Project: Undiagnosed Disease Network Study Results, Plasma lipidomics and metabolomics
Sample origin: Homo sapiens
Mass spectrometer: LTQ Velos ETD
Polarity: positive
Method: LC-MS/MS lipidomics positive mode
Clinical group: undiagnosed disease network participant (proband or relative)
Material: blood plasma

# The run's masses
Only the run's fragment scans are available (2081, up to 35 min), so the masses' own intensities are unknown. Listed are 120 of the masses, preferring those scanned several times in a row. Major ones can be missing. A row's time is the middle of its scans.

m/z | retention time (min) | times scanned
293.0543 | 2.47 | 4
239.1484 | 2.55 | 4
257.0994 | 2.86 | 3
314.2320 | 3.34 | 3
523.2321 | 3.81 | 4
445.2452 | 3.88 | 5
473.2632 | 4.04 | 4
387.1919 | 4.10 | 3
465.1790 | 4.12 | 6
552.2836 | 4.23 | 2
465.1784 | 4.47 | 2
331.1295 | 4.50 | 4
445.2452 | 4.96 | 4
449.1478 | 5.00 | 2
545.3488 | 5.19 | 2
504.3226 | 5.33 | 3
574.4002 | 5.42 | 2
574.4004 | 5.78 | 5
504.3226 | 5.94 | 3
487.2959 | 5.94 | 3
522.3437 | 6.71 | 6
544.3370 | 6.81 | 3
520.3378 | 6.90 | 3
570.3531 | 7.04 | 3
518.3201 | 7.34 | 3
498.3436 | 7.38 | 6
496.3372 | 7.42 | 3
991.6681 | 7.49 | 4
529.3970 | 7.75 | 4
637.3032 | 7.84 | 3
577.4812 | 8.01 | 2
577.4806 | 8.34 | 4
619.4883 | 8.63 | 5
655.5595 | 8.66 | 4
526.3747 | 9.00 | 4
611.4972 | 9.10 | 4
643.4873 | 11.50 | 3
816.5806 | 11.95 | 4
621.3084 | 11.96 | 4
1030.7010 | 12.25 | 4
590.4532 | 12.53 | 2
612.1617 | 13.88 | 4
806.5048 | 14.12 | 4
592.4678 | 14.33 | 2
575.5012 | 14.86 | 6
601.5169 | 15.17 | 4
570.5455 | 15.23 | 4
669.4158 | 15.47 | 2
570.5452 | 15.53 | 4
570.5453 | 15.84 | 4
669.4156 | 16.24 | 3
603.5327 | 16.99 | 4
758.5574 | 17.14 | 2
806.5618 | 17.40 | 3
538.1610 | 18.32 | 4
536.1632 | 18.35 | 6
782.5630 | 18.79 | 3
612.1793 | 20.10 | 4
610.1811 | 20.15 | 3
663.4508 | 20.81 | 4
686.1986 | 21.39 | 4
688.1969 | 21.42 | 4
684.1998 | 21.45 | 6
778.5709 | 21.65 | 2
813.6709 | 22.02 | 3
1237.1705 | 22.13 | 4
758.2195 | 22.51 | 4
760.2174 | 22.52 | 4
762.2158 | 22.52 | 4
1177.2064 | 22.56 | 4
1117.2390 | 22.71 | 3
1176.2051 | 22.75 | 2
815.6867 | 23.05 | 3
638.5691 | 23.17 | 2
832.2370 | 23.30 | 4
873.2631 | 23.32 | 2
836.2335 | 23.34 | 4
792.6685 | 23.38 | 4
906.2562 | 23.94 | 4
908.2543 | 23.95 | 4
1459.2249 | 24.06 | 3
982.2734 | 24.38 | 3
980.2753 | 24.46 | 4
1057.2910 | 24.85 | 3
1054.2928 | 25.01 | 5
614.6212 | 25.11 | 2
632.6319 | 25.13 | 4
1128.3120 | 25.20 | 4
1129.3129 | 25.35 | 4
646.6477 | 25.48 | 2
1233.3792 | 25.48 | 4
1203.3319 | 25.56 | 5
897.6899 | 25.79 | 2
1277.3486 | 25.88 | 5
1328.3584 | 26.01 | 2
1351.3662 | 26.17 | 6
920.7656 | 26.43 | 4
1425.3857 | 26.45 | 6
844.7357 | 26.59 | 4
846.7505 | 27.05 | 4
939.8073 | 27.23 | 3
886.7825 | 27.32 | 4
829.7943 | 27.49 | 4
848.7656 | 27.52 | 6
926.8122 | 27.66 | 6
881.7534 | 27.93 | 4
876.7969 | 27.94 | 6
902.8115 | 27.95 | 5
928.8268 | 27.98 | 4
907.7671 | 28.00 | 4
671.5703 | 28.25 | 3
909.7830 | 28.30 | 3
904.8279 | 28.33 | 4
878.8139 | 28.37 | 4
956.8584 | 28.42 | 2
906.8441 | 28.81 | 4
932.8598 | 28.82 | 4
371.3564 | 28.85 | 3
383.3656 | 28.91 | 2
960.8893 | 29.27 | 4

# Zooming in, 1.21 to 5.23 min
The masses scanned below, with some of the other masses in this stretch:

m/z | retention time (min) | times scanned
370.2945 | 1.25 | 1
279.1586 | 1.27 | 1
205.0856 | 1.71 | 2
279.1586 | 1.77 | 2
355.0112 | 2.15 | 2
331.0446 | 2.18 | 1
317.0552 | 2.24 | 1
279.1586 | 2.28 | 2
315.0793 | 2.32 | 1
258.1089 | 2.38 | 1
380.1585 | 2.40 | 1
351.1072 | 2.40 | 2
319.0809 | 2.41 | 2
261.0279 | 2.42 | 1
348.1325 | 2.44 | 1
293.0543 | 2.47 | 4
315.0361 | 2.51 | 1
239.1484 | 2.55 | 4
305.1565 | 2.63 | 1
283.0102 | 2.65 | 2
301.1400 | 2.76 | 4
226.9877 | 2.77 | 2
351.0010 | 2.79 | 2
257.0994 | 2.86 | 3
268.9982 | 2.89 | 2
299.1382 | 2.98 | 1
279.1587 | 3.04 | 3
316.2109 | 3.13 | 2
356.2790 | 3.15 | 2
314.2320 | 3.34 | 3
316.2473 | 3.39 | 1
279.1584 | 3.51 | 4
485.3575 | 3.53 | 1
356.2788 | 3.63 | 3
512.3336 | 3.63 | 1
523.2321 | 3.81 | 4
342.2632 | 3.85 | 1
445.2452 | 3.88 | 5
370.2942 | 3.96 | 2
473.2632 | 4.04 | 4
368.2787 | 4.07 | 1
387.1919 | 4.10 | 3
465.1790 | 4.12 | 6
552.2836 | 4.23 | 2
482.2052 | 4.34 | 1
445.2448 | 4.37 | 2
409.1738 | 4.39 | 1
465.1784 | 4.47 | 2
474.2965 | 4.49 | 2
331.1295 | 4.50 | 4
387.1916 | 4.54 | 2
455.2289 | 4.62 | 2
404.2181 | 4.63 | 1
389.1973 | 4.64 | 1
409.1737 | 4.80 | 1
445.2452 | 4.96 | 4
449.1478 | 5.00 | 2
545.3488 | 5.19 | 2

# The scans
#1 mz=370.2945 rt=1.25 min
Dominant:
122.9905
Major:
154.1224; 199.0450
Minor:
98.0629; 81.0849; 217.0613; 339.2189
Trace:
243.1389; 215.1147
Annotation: Best ion formula, uncertain: C21H40NO4+. This scan alone may not settle the call. Much of the strong signal is not assigned to this ion.

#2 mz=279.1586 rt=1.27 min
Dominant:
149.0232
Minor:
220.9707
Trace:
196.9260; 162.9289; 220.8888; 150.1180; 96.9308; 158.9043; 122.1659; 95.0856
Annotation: Likely formula C16H22O4 ([M+H]+, ion C16H23O4+). Estimated probability 0.95. Likely class: Benzene and substituted derivatives.
Fragment ions: m/z 149.0232 C8H5O3+

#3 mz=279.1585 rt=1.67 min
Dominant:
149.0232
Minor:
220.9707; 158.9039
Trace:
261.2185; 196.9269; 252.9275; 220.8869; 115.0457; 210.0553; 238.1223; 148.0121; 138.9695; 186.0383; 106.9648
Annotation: Best ion formula, uncertain: C16H23O4+. This scan alone may not settle the call. Estimated probability 0.88.
Fragment ions: m/z 149.0232 C8H5O3+
Structure candidates for C16H22O4 [M+H]+, most likely first: Diisobutyl phthalate, CC(C)COC(=O)c1ccccc1C(=O)OCC(C)C: 21%; Octyl hydrogen phthalate, CCCCCCCCOC(=O)c1ccccc1C(=O)O: 5%; Dibutyl phthalate, CCCCOC(=O)c1ccccc1C(=O)OCCCC: 4%; something else: 70%

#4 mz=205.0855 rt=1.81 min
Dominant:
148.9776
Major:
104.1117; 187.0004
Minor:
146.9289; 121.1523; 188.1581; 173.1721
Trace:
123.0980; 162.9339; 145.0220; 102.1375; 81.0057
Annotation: Best ion formula, uncertain: C12H13O3+. This scan alone may not settle the call. Much of the strong signal is not assigned to this ion.

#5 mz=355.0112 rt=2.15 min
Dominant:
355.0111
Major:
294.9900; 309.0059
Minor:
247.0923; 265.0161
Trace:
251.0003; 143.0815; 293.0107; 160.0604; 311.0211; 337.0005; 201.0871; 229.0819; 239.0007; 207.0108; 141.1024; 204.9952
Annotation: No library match. Formula: undetermined. Losses from the precursor: CH2O2 to 309.0059, C2H4O2 to 294.9900. Small ions: 143.0815 C6H11N2O2+.

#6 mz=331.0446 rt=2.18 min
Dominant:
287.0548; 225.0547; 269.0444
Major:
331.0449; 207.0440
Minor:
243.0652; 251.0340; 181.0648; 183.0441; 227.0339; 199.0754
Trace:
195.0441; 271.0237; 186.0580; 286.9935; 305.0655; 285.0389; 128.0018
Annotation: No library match. Formula candidates: C16H11O8+, score 0.64. Under C16H11O8+: assigned product ions: 287.0548 C15H11O6+, 269.0444 C15H9O5+, 243.0652 C14H11O4+, 227.0339 C13H7O4+, 225.0547 C14H9O3+, 199.0754 C13H11O2+, 195.0441 C13H7O2+, 183.0441 C12H7O2+, 181.0648 C13H9O+. Losses from the precursor: CO2 to 287.0548.

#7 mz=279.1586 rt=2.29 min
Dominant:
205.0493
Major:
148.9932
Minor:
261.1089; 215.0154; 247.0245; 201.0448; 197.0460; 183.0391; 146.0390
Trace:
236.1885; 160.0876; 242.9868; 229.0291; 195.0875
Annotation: Best ion formula, uncertain: C16H23O4+. This scan alone may not settle the call. Much of the strong signal is not assigned to this ion.

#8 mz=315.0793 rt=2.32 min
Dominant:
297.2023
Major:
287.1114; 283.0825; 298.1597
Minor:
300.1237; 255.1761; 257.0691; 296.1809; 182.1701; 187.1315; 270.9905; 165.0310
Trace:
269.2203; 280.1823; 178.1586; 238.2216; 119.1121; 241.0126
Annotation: Best ion formula, uncertain: C10H16N2NaO8+. Another ion of the same compound would help confirm this. Much of the strong signal is not assigned to this ion.

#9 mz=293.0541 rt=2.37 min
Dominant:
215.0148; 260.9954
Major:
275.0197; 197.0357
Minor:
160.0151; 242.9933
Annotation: Reads as inorganic or metal-containing ion. This scan alone may not settle the call. Estimated probability 0.78.

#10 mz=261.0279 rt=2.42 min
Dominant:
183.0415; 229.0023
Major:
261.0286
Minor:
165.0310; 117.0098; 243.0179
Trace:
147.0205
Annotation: Reads as metal adduct ion. Estimated probability 0.72.

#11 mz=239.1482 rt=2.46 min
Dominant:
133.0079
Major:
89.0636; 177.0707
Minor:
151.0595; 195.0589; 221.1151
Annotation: Best ion formula, uncertain: C10H23O6+. This scan alone may not settle the call. Much of the strong signal is not assigned to this ion.

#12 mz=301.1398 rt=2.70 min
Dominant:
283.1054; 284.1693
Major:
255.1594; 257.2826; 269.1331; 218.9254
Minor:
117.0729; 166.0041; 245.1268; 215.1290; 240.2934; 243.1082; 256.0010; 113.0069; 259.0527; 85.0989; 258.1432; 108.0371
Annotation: Best ion formula, uncertain: C16H22NaO4+. This scan alone may not settle the call. Much of the strong signal is not assigned to this ion.

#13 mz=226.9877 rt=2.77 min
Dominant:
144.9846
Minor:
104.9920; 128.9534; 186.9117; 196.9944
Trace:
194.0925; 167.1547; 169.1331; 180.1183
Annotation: Likely salt cluster ion: C4H7O5Na4+. Estimated probability 0.97.

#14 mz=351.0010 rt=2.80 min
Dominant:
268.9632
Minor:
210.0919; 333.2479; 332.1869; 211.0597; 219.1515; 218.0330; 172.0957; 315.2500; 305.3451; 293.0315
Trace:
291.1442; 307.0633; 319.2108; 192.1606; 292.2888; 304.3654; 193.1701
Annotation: Likely salt cluster ion: C8H12O8Na5+. This scan alone may not settle the call. Estimated probability 0.94.

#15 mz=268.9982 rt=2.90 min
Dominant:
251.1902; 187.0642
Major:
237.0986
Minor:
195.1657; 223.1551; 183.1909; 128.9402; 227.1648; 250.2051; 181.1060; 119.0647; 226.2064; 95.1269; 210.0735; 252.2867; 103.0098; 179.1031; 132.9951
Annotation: Likely salt cluster ion: C6H9O6Na4+. This scan alone may not settle the call. Estimated probability 0.95.

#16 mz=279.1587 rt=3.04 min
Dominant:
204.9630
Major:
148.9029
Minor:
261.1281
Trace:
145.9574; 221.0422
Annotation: Best ion formula, uncertain: C16H23O4+. This scan alone may not settle the call. Much of the strong signal is not assigned to this ion.

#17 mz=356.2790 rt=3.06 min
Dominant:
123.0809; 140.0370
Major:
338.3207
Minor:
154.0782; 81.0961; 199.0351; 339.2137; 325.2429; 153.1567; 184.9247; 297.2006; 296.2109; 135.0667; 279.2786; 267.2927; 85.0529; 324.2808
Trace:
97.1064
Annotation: Best ion formula, uncertain: C20H38NO4+. This scan alone may not settle the call. Much of the strong signal is not assigned to this ion.

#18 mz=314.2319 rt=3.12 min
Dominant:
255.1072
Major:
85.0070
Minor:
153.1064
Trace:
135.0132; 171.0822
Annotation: Best ion formula, uncertain: C17H32NO4+. This scan alone may not settle the call. Much of the strong signal is not assigned to this ion.

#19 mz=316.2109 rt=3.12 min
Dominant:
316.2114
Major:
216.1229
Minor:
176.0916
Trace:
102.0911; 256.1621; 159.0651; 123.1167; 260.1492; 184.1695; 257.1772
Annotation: Tentatively COC(=O)CCC(=O)OCCN1C(C)(C)CC(O)CC1(C)C (C16H29NO5, [M+H]+). Estimated probability 0.64.
Fragment ions: m/z 102.0911 C5H12NO+; m/z 123.1167 C9H15+; m/z 159.0651 C7H11O4+; m/z 176.0916 C7H14NO4+; m/z 216.1229 C10H18NO4+; m/z 316.2114 C16H30NO5+ (precursor)
Structure candidates for C16H29NO5 [M+H]+, most likely first: COC(=O)CCC(=O)OCCN1C(C)(C)CC(O)CC1(C)C: 64%; C=C(CC(=O)OC)OOCCN1C(C)(C)CC(O)CC1(C)C: 6%; COC(=O)CCC(=O)OCCN1C(C)(C)CCC(O)C1(C)C: 3%; something else: 27%

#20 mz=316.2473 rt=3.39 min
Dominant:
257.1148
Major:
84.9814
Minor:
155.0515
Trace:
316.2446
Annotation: Best ion formula, uncertain: C17H34NO4+. This scan alone may not settle the call. Much of the strong signal is not assigned to this ion.

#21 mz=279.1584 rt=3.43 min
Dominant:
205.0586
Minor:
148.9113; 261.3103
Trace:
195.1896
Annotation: Composition C16H23O4+; not identified further. This scan alone may not settle the call. Much of the strong signal is not assigned to this ion.

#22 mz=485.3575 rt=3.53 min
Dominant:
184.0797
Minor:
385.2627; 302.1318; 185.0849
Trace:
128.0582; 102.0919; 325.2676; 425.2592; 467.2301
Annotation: Best ion formula, uncertain: C26H49N2O6+. This scan alone may not settle the call. Much of the strong signal is not assigned to this ion.

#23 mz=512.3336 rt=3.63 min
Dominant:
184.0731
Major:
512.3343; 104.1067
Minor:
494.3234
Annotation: Tentatively the lipid LPC 16:0;O (C24H50NO8P, [M+H]+). Estimated probability 0.99.
Fragment ions: m/z 104.1067 C5H14NO+; m/z 184.0731 C5H15NO4P+; m/z 494.3234 C24H49NO7P+ loss of H2O; m/z 512.3343 C24H51NO8P+ (precursor)

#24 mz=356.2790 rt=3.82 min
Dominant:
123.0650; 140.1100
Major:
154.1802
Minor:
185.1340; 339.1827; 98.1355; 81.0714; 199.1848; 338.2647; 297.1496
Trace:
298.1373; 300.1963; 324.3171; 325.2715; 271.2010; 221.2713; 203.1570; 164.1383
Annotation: Best ion formula, uncertain: C20H38NO4+. This scan alone may not settle the call.

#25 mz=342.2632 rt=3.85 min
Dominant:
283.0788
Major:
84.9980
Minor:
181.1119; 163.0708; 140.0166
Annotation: Best ion formula, uncertain: C19H36NO4+. This scan alone may not settle the call. Much of the strong signal is not assigned to this ion.

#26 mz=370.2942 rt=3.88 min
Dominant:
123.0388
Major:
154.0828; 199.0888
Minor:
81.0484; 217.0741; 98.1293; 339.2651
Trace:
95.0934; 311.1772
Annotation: Best ion formula, uncertain: C21H40NO4+. Much of the strong signal is not assigned to this ion.

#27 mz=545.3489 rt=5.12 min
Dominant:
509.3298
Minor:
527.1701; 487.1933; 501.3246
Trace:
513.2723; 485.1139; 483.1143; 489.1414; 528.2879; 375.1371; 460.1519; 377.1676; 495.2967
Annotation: Best ion formula, uncertain: C29H53O7S+. Estimated probability 0.56.
Fragment ions: m/z 501.3246 C27H49O6S+ loss of C2H4O; m/z 509.3298 C29H49O5S+ loss of 2 H2O

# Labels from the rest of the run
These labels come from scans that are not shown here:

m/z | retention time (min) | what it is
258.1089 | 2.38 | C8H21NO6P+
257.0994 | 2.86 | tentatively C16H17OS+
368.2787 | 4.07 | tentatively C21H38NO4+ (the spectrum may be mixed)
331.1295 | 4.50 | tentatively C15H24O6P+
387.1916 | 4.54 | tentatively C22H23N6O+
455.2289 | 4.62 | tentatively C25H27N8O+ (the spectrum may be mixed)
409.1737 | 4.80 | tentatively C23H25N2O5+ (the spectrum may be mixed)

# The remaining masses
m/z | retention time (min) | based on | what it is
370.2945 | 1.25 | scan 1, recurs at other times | tentatively C21H40NO4+ (the spectrum may be mixed) (perhaps background, or a peak's tail)
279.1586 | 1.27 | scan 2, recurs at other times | probably C16H22O4 [M+H]+ (perhaps background, or a peak's tail)
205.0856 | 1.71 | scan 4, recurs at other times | tentatively C12H13O3+ (the spectrum may be mixed) (perhaps background, or a peak's tail)
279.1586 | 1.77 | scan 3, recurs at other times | tentatively C16H23O4+ (perhaps background, or a peak's tail)
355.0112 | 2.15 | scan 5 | unknown
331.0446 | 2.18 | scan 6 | unknown
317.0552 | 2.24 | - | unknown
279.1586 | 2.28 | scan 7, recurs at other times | tentatively C16H23O4+ (the spectrum may be mixed) (perhaps background, or a peak's tail)
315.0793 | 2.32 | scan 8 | tentatively C10H16N2NaO8+ (the spectrum may be mixed)
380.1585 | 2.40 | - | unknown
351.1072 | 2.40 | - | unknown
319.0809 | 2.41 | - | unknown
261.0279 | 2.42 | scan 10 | probably a metal adduct ion
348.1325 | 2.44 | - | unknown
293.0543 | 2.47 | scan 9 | probably an inorganic or metal-containing ion
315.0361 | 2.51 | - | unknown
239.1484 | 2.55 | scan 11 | tentatively C10H23O6+ (the spectrum may be mixed)
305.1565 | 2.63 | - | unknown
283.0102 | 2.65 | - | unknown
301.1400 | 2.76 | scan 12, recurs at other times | tentatively C16H22NaO4+ (the spectrum may be mixed) (perhaps background, or a peak's tail)
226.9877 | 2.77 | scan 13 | probably a salt cluster ion
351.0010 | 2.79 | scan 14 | probably a salt cluster ion
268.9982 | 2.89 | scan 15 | probably a salt cluster ion
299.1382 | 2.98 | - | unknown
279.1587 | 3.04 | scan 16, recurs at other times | tentatively C16H23O4+ (the spectrum may be mixed) (perhaps background, or a peak's tail)
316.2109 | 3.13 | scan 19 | tentatively COC(=O)CCC(=O)OCCN1C(C)(C)CC(O)CC1(C)C, C16H29NO5 [M+H]+, usually a lab contaminant
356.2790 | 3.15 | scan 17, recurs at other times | tentatively C20H38NO4+ (the spectrum may be mixed) (perhaps background, or a peak's tail)
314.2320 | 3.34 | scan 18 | tentatively C17H32NO4+ (the spectrum may be mixed)
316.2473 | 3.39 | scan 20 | tentatively C17H34NO4+ (the spectrum may be mixed)
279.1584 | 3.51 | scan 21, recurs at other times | probably C16H23O4+ (the spectrum may be mixed) (perhaps background, or a peak's tail)
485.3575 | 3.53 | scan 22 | tentatively C26H49N2O6+ (the spectrum may be mixed)
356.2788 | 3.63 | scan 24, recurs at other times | tentatively C20H38NO4+ (perhaps background, or a peak's tail)
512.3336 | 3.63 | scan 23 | tentatively LPC 16:0;O, C24H50NO8P [M+H]+
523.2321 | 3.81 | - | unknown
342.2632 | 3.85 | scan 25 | tentatively C19H36NO4+ (the spectrum may be mixed)
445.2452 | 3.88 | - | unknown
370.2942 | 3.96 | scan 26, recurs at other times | tentatively C21H40NO4+ (the spectrum may be mixed) (perhaps background, or a peak's tail)
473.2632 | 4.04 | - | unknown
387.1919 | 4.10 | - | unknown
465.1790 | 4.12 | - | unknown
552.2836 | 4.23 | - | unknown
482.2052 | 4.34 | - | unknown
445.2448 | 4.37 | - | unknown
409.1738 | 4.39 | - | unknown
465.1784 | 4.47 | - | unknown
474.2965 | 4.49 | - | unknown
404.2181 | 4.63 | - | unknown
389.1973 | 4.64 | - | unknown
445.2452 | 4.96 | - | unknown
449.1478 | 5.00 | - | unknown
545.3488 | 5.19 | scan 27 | tentatively C29H53O7S+